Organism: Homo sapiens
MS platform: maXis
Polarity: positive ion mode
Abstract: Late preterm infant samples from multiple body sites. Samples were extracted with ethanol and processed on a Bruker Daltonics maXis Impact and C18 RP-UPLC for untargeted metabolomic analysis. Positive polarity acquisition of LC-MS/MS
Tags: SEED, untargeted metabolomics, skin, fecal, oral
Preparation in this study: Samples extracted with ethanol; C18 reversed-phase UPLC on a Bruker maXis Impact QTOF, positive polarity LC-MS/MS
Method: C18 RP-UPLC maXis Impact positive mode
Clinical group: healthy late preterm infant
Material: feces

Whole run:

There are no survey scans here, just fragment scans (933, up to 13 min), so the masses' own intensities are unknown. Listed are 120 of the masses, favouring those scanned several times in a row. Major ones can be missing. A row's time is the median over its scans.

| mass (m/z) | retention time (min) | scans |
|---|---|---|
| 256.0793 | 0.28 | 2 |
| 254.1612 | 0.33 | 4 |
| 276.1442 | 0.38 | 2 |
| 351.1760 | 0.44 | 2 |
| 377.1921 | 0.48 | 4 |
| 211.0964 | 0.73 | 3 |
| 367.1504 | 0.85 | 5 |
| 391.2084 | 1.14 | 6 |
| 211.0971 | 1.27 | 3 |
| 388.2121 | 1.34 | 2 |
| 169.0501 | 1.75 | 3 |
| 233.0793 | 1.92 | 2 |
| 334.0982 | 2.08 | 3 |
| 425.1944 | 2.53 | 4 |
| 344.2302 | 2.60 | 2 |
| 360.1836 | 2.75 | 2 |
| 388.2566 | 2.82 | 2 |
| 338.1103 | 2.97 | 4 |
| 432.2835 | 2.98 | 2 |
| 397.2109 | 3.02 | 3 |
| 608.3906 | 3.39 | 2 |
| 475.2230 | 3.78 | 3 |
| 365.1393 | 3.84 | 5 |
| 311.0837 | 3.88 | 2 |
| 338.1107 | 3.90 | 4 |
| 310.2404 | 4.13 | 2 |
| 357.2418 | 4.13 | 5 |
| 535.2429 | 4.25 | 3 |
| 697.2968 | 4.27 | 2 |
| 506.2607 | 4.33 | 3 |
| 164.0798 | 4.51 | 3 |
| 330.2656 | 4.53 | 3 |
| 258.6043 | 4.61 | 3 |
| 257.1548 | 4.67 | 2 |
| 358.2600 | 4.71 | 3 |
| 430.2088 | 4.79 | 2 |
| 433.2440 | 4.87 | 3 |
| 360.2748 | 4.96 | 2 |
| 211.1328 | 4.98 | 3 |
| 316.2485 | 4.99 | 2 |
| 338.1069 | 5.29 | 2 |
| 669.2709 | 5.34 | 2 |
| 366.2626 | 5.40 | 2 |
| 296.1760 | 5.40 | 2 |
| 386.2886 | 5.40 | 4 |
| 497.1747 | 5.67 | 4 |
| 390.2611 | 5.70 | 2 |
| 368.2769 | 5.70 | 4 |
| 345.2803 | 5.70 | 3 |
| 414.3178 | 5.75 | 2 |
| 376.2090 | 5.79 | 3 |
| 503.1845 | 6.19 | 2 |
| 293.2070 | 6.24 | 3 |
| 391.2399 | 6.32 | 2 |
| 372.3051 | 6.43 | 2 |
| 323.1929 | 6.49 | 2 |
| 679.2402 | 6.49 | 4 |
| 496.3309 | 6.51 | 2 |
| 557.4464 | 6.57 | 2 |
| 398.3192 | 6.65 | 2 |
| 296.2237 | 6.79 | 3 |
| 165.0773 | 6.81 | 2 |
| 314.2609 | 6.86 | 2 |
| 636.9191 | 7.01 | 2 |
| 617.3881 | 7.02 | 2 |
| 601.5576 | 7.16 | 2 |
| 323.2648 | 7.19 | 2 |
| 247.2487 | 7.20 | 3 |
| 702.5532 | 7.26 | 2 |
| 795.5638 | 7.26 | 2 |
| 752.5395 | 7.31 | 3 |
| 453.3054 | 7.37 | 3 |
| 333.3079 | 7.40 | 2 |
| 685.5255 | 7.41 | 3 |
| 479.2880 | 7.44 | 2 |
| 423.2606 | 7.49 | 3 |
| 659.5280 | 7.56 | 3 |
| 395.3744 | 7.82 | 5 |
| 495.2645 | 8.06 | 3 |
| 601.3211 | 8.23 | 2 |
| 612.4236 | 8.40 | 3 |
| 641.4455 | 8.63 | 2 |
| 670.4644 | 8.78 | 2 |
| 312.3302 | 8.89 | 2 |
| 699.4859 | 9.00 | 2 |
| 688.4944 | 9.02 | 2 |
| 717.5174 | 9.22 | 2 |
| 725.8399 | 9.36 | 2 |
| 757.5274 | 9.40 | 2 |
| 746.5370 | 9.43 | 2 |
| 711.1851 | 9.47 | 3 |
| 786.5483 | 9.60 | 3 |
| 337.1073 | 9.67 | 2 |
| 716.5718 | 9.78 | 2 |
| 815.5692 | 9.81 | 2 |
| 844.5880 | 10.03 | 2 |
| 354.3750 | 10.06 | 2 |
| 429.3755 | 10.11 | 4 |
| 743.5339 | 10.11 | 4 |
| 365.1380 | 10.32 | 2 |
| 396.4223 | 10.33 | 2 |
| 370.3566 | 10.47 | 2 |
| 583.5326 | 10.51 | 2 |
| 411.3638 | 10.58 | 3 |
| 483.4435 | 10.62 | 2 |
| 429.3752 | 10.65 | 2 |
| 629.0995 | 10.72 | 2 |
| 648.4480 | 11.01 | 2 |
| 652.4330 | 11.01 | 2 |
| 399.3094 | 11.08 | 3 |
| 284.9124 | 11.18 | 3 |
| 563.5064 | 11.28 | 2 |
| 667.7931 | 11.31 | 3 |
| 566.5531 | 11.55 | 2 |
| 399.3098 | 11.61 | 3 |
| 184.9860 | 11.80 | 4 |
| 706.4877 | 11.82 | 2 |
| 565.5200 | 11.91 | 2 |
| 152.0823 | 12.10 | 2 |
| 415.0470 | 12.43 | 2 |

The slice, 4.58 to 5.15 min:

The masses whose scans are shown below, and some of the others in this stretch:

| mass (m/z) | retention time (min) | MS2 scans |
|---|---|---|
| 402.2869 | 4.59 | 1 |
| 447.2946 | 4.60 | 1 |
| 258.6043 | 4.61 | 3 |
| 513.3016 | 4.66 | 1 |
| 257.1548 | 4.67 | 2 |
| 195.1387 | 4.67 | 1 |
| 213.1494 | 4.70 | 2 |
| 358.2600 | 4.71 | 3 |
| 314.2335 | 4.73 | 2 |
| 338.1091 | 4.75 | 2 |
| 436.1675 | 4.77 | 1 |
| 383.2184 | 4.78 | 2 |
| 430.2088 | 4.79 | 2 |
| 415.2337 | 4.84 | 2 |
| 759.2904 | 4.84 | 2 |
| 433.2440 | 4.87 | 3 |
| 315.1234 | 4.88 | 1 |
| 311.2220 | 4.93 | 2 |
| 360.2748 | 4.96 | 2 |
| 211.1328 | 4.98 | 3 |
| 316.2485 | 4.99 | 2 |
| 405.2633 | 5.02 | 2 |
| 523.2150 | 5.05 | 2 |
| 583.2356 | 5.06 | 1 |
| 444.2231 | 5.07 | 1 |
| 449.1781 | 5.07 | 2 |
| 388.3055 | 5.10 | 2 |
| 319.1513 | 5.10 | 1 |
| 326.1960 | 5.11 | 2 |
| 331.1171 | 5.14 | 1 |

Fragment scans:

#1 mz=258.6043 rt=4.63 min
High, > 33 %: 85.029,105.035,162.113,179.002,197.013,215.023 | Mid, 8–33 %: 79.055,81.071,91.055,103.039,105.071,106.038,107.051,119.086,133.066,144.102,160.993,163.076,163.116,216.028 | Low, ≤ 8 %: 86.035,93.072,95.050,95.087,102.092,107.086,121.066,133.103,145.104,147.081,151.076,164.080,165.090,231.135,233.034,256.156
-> Formula: undetermined. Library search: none.

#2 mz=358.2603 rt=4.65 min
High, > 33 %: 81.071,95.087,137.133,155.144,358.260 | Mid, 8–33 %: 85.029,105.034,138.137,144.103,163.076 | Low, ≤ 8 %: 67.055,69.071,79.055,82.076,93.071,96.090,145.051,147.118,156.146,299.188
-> Likely formula C19H35NO5 ([M+H]+, ion C19H36NO5+). (p = 0.79).
Assigned peaks:
- 358.260 C19H36NO5+ precursor
- 299.188 C16H27O5+ (C3H9N lost)
- 163.076 C10H11O2+
- 155.144 C10H19O+
- 145.051 C6H9O4+
- 144.103 C7H14NO2+
- 137.133 C10H17+
- 105.034 C7H5O+
- 95.087 C7H11+
- 85.029 C4H5O2+
- 81.071 C6H9+

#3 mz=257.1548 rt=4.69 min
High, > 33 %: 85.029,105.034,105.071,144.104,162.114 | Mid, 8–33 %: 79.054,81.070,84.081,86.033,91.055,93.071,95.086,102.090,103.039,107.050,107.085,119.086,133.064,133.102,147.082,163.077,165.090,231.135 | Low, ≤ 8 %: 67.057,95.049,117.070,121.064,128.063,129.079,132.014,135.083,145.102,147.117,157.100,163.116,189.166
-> Fragments with one fitting formula: 93.071 C7H9+, 85.029 C4H5O2+, 84.081 C5H10N+. Formula: undetermined. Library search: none.

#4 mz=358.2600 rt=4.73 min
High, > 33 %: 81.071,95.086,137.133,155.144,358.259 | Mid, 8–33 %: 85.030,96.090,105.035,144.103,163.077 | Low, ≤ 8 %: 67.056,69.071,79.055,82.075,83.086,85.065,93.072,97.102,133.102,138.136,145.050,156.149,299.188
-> Likely formula C19H35NO5 ([M+H]+, ion C19H36NO5+). (p = 0.79).
Assigned peaks:
- 358.259 C19H36NO5+ precursor
- 299.188 C16H27O5+ (C3H9N lost)
- 163.077 C10H11O2+
- 155.144 C10H19O+
- 145.050 C6H9O4+
- 144.103 C7H14NO2+
- 137.133 C10H17+
- 105.035 C7H5O+
- 95.086 C7H11+
- 85.030 C4H5O2+
- 81.071 C6H9+
- 67.056 C5H7+

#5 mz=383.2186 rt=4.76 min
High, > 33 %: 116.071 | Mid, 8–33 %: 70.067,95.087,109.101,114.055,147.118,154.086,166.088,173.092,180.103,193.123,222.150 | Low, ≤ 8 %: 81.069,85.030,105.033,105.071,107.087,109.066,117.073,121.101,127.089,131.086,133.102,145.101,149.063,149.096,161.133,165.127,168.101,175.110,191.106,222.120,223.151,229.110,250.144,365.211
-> Likely formula C19H30N2O6 ([M+H]+, ion C19H31N2O6+). (p = 0.88). Likely class: Carboxylic acids and derivatives.
Assigned peaks:
- 365.211 C19H29N2O5+ (H2O lost)
- 250.144 C14H20NO3+ (C5H11NO3 lost)
- 229.110 C11H17O5+ (C8H14N2O lost)
- 222.150 C13H20NO2+ (C6H11NO4 lost)
- 193.123 C12H17O2+ (C7H14N2O4 lost)
- 180.103 C10H14NO2+
- 175.110 C7H15N2O3+
- 173.092 C7H13N2O3+
- 168.101 C9H14NO2+
- 166.088 C9H12NO2+
- 165.127 C11H17O+
- 154.086 C8H12NO2+
- 149.096 C10H13O+
- 147.118 C11H15+
- 145.101 C11H13+
- 133.102 C10H13+
- 131.086 C10H11+
- 127.089 C6H11N2O+
- 121.101 C9H13+
- 116.071 C5H10NO2+
- 114.055 C5H8NO2+
- 109.101 C8H13+
- 109.066 C7H9O+
- 107.087 C8H11+
- 105.071 C8H9+
- 105.033 C7H5O+
- 95.087 C7H11+
- 85.030 C4H5O2+
- 81.069 C6H9+
- 70.067 C4H8N+

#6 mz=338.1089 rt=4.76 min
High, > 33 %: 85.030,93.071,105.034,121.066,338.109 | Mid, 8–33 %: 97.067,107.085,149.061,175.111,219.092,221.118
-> [M+Na]+ of C18H18O5; best candidate, uncertain: Diethylene glycol dibenzoate, O=C(OCCOCCOC(=O)c1ccccc1)c1ccccc1. The selected precursor is its M+1 isotope peak. (p = 0.63)

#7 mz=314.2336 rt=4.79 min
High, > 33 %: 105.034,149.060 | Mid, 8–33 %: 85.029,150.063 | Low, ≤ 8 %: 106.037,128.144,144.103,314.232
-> Best ion formula, uncertain: C17H32NO4+. This scan alone may not settle the call. (p = 0.89).
Assigned peaks:
- 314.232 C17H32NO4+ precursor
- 149.060 C9H9O2+
- 105.034 C7H5O+
- 85.029 C4H5O2+

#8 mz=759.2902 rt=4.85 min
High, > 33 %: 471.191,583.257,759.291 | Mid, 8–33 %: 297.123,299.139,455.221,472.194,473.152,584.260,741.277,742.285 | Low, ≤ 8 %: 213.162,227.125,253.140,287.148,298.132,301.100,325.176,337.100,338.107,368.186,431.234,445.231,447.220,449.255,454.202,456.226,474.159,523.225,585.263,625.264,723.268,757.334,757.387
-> Likely formula C39H42N4O12 ([M+H]+, ion C39H43N4O12+). (p = 0.89). Likely class: Tetrapyrroles and derivatives. This scan alone may not settle the call.
Assigned peaks:
- 759.291 C39H43N4O12+ precursor
- 741.277 C39H41N4O11+ (H2O lost)
- 723.268 C39H39N4O10+ (2 H2O lost)
- 253.140 C9H21N2O6+
- 227.125 C7H19N2O6+
- 213.162 C11H21N2O2+

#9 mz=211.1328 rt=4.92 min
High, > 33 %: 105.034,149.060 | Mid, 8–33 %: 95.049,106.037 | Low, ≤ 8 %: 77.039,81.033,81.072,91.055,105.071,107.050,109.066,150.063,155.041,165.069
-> Best ion formula, uncertain: C12H19O3+. This scan alone may not settle the call. (p = 0.77).
Assigned peaks:
- 149.060 C9H9O2+
- 107.050 C7H7O+ (C5H12O2 lost)
- 105.071 C8H9+ (C4H10O3 lost)
- 105.034 C7H5O+
- 95.049 C6H7O+ (C6H12O2 lost)
- 91.055 C7H7+ (C5H12O3 lost)
- 81.072 C6H9+ (C6H10O3 lost)
- 77.039 C6H5+ (C6H14O3 lost)

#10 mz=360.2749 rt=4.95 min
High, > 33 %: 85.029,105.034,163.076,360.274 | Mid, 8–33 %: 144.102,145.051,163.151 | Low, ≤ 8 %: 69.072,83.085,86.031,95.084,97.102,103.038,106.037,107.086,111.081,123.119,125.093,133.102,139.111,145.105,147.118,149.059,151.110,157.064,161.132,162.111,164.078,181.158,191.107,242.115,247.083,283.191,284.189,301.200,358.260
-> [M+H]+ of CAR 12:0;O, C19H37NO5 (rule-based lipid annotation). The places of the oxygens and of any double bond are not determined.
Assigned peaks:
- 360.274 C19H38NO5+ precursor
- 301.200 C16H29O5+ (C3H9N lost)
- 283.191 C16H27O4+
- 181.158 C12H21O+ (C7H17NO4 lost)
- 163.151 C12H19+
- 163.076 C10H11O2+
- 145.051 C6H9O4+
- 144.102 C7H14NO2+
- 105.034 C7H5O+
- 97.102 C7H13+
- 85.029 C4H5O2+

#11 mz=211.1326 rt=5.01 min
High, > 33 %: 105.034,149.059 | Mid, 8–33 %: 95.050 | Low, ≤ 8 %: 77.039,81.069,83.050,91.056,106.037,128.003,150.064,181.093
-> Likely formula C12H18O3 ([M+H]+, ion C12H19O3+). This scan alone may not settle the call. (p = 0.73).
Assigned peaks:
- 149.059 C9H9O2+
- 105.034 C7H5O+
- 95.050 C6H7O+ (C6H12O2 lost)
- 91.056 C7H7+ (C5H12O3 lost)
- 77.039 C6H5+ (C6H14O3 lost)

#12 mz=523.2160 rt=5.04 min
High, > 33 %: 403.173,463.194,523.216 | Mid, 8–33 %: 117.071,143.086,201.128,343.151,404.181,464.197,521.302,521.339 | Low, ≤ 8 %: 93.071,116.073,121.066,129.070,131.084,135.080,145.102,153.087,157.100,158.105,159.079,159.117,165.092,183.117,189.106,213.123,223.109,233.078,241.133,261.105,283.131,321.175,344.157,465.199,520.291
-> Likely formula C24H36O11 ([M+Na]+, ion C24H36NaO11+). (p = 0.89).
Assigned peaks:
- 523.216 C24H36NaO11+ precursor
- 463.194 C22H32NaO9+ (C2H4O2 lost)
- 343.151 C18H24NaO5+ (C6H12O6 lost)
- 321.175 C18H25O5+
- 283.131 C16H20NaO3+
- 233.078 C11H14NaO4+
- 223.109 C14H16NaO+
- 165.092 C10H13O2+
- 159.079 C9H12NaO+
- 145.102 C11H13+
- 121.066 C8H9O+
- 117.071 C9H9+
- 93.071 C7H9+

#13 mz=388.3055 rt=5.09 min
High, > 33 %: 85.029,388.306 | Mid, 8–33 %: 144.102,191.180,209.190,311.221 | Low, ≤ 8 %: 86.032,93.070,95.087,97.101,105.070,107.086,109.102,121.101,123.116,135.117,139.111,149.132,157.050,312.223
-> Tentatively the lipid CAR 14:0;O (C21H41NO5, [M+H]+). (p = 0.93).
Assigned peaks:
- 388.306 C21H42NO5+ precursor
- 311.221 C18H31O4+
- 209.190 C14H25O+ (C7H17NO4 lost)
- 191.180 C14H23+
- 144.102 C7H14NO2+
- 135.117 C10H15+
- 121.101 C9H13+
- 109.102 C8H13+
- 85.029 C4H5O2+

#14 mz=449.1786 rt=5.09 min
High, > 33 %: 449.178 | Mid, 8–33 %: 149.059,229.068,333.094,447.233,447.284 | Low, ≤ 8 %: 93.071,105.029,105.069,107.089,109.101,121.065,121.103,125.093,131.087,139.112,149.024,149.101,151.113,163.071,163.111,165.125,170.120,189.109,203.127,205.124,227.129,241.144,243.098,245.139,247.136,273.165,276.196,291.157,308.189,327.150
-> Best ion formula, uncertain: C21H30NaO9+. This scan alone may not settle the call. (p = 0.87).
Assigned peaks:
- 449.178 C21H30NaO9+ precursor
- 333.094 C15H18NaO7+ (C6H12O2 lost)
- 291.157 C15H24NaO4+ (C6H6O5 lost)
- 247.136 C15H19O3+
- 243.098 C13H16NaO3+
- 205.124 C13H17O2+
- 203.127 C10H19O4+
- 165.125 C9H18NaO+
- 151.113 C10H15O+
- 149.024 C8H5O3+
- 131.087 C10H11+
- 125.093 C6H14NaO+
- 121.103 C9H13+
- 93.071 C7H9+

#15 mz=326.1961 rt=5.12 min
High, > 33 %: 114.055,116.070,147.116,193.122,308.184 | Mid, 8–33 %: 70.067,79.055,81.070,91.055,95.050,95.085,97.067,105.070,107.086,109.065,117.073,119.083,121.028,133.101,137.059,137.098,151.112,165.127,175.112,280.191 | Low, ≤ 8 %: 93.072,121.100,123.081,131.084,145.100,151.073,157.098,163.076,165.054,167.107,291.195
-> Likely formula C17H27NO5 ([M+H]+, ion C17H28NO5+). (p = 0.87). Likely class: Carboxylic acids and derivatives. This scan alone may not settle the call.
Assigned peaks:
- 308.184 C17H26NO4+ (H2O lost)
- 280.191 C16H26NO3+ (CH2O2 lost)
- 193.122 C12H17O2+ (C5H11NO3 lost)
- 175.112 C12H15O+ (C5H13NO4 lost)
- 167.107 C10H15O2+ (C7H13NO3 lost)
- 165.127 C11H17O+ (C6H11NO4 lost)
- 165.054 C9H9O3+ (C8H19NO2 lost)
- 163.076 C10H11O2+ (C7H17NO3 lost)
- 151.112 C10H15O+ (C7H13NO4 lost)
- 147.116 C11H15+ (C6H13NO5 lost)
- 145.100 C11H13+ (C6H15NO5 lost)
- 137.098 C9H13O+ (C8H15NO4 lost)
- 137.059 C8H9O2+ (C9H19NO3 lost)
- 133.101 C10H13+ (C7H15NO5 lost)
- 123.081 C8H11O+
- 121.028 C7H5O2+
- 116.070 C5H10NO2+
- 114.055 C5H8NO2+
- 109.065 C7H9O+
- 107.086 C8H11+
- 105.070 C8H9+
- 97.067 C6H9O+
- 95.085 C7H11+
- 95.050 C6H7O+
- 91.055 C7H7+
- 81.070 C6H9+
- 79.055 C6H7+
- 70.067 C4H8N+

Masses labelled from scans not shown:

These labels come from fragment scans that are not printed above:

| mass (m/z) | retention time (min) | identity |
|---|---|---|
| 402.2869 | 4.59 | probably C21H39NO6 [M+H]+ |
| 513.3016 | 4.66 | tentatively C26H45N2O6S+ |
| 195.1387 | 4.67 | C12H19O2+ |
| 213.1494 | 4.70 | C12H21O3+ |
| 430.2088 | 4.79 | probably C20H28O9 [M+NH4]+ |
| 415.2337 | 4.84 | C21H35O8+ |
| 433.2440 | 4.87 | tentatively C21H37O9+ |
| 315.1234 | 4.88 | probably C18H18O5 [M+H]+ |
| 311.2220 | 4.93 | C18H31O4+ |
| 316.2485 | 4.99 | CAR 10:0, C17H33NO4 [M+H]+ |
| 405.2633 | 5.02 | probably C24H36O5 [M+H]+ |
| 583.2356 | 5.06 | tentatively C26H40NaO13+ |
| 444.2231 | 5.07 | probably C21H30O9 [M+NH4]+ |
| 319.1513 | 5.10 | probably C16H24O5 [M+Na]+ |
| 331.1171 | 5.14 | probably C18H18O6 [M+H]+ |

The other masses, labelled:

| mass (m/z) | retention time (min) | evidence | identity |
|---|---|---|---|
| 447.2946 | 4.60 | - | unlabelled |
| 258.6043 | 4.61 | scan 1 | unlabelled |
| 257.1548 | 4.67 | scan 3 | unlabelled |
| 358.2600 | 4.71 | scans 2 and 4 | probably C19H35NO5 [M+H]+ |
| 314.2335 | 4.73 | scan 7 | tentatively C17H32NO4+ |
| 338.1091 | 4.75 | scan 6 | perhaps an isotope peak of C18H18NaO5+ |
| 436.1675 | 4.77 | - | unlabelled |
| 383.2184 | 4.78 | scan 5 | probably C19H30N2O6 [M+H]+ |
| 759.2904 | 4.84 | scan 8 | probably C39H42N4O12 [M+H]+ |
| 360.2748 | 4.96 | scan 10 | CAR 12:0;O, C19H37NO5 [M+H]+ |
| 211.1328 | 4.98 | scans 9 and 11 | probably C12H18O3 [M+H]+ |
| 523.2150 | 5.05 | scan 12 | probably C24H36O11 [M+Na]+ |
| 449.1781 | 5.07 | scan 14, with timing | probably [M+Na]+ of the molecule that gives 444.2231 (C21H30O9) |
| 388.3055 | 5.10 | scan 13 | tentatively CAR 14:0;O, C21H41NO5 [M+H]+ |
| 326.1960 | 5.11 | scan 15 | probably C17H27NO5 [M+H]+ |

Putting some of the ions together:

- At 5.07 min, 2 masses probably come from one molecule, C21H30O9: 444.2231 [M+NH4]+ and 449.1781 [M+Na]+.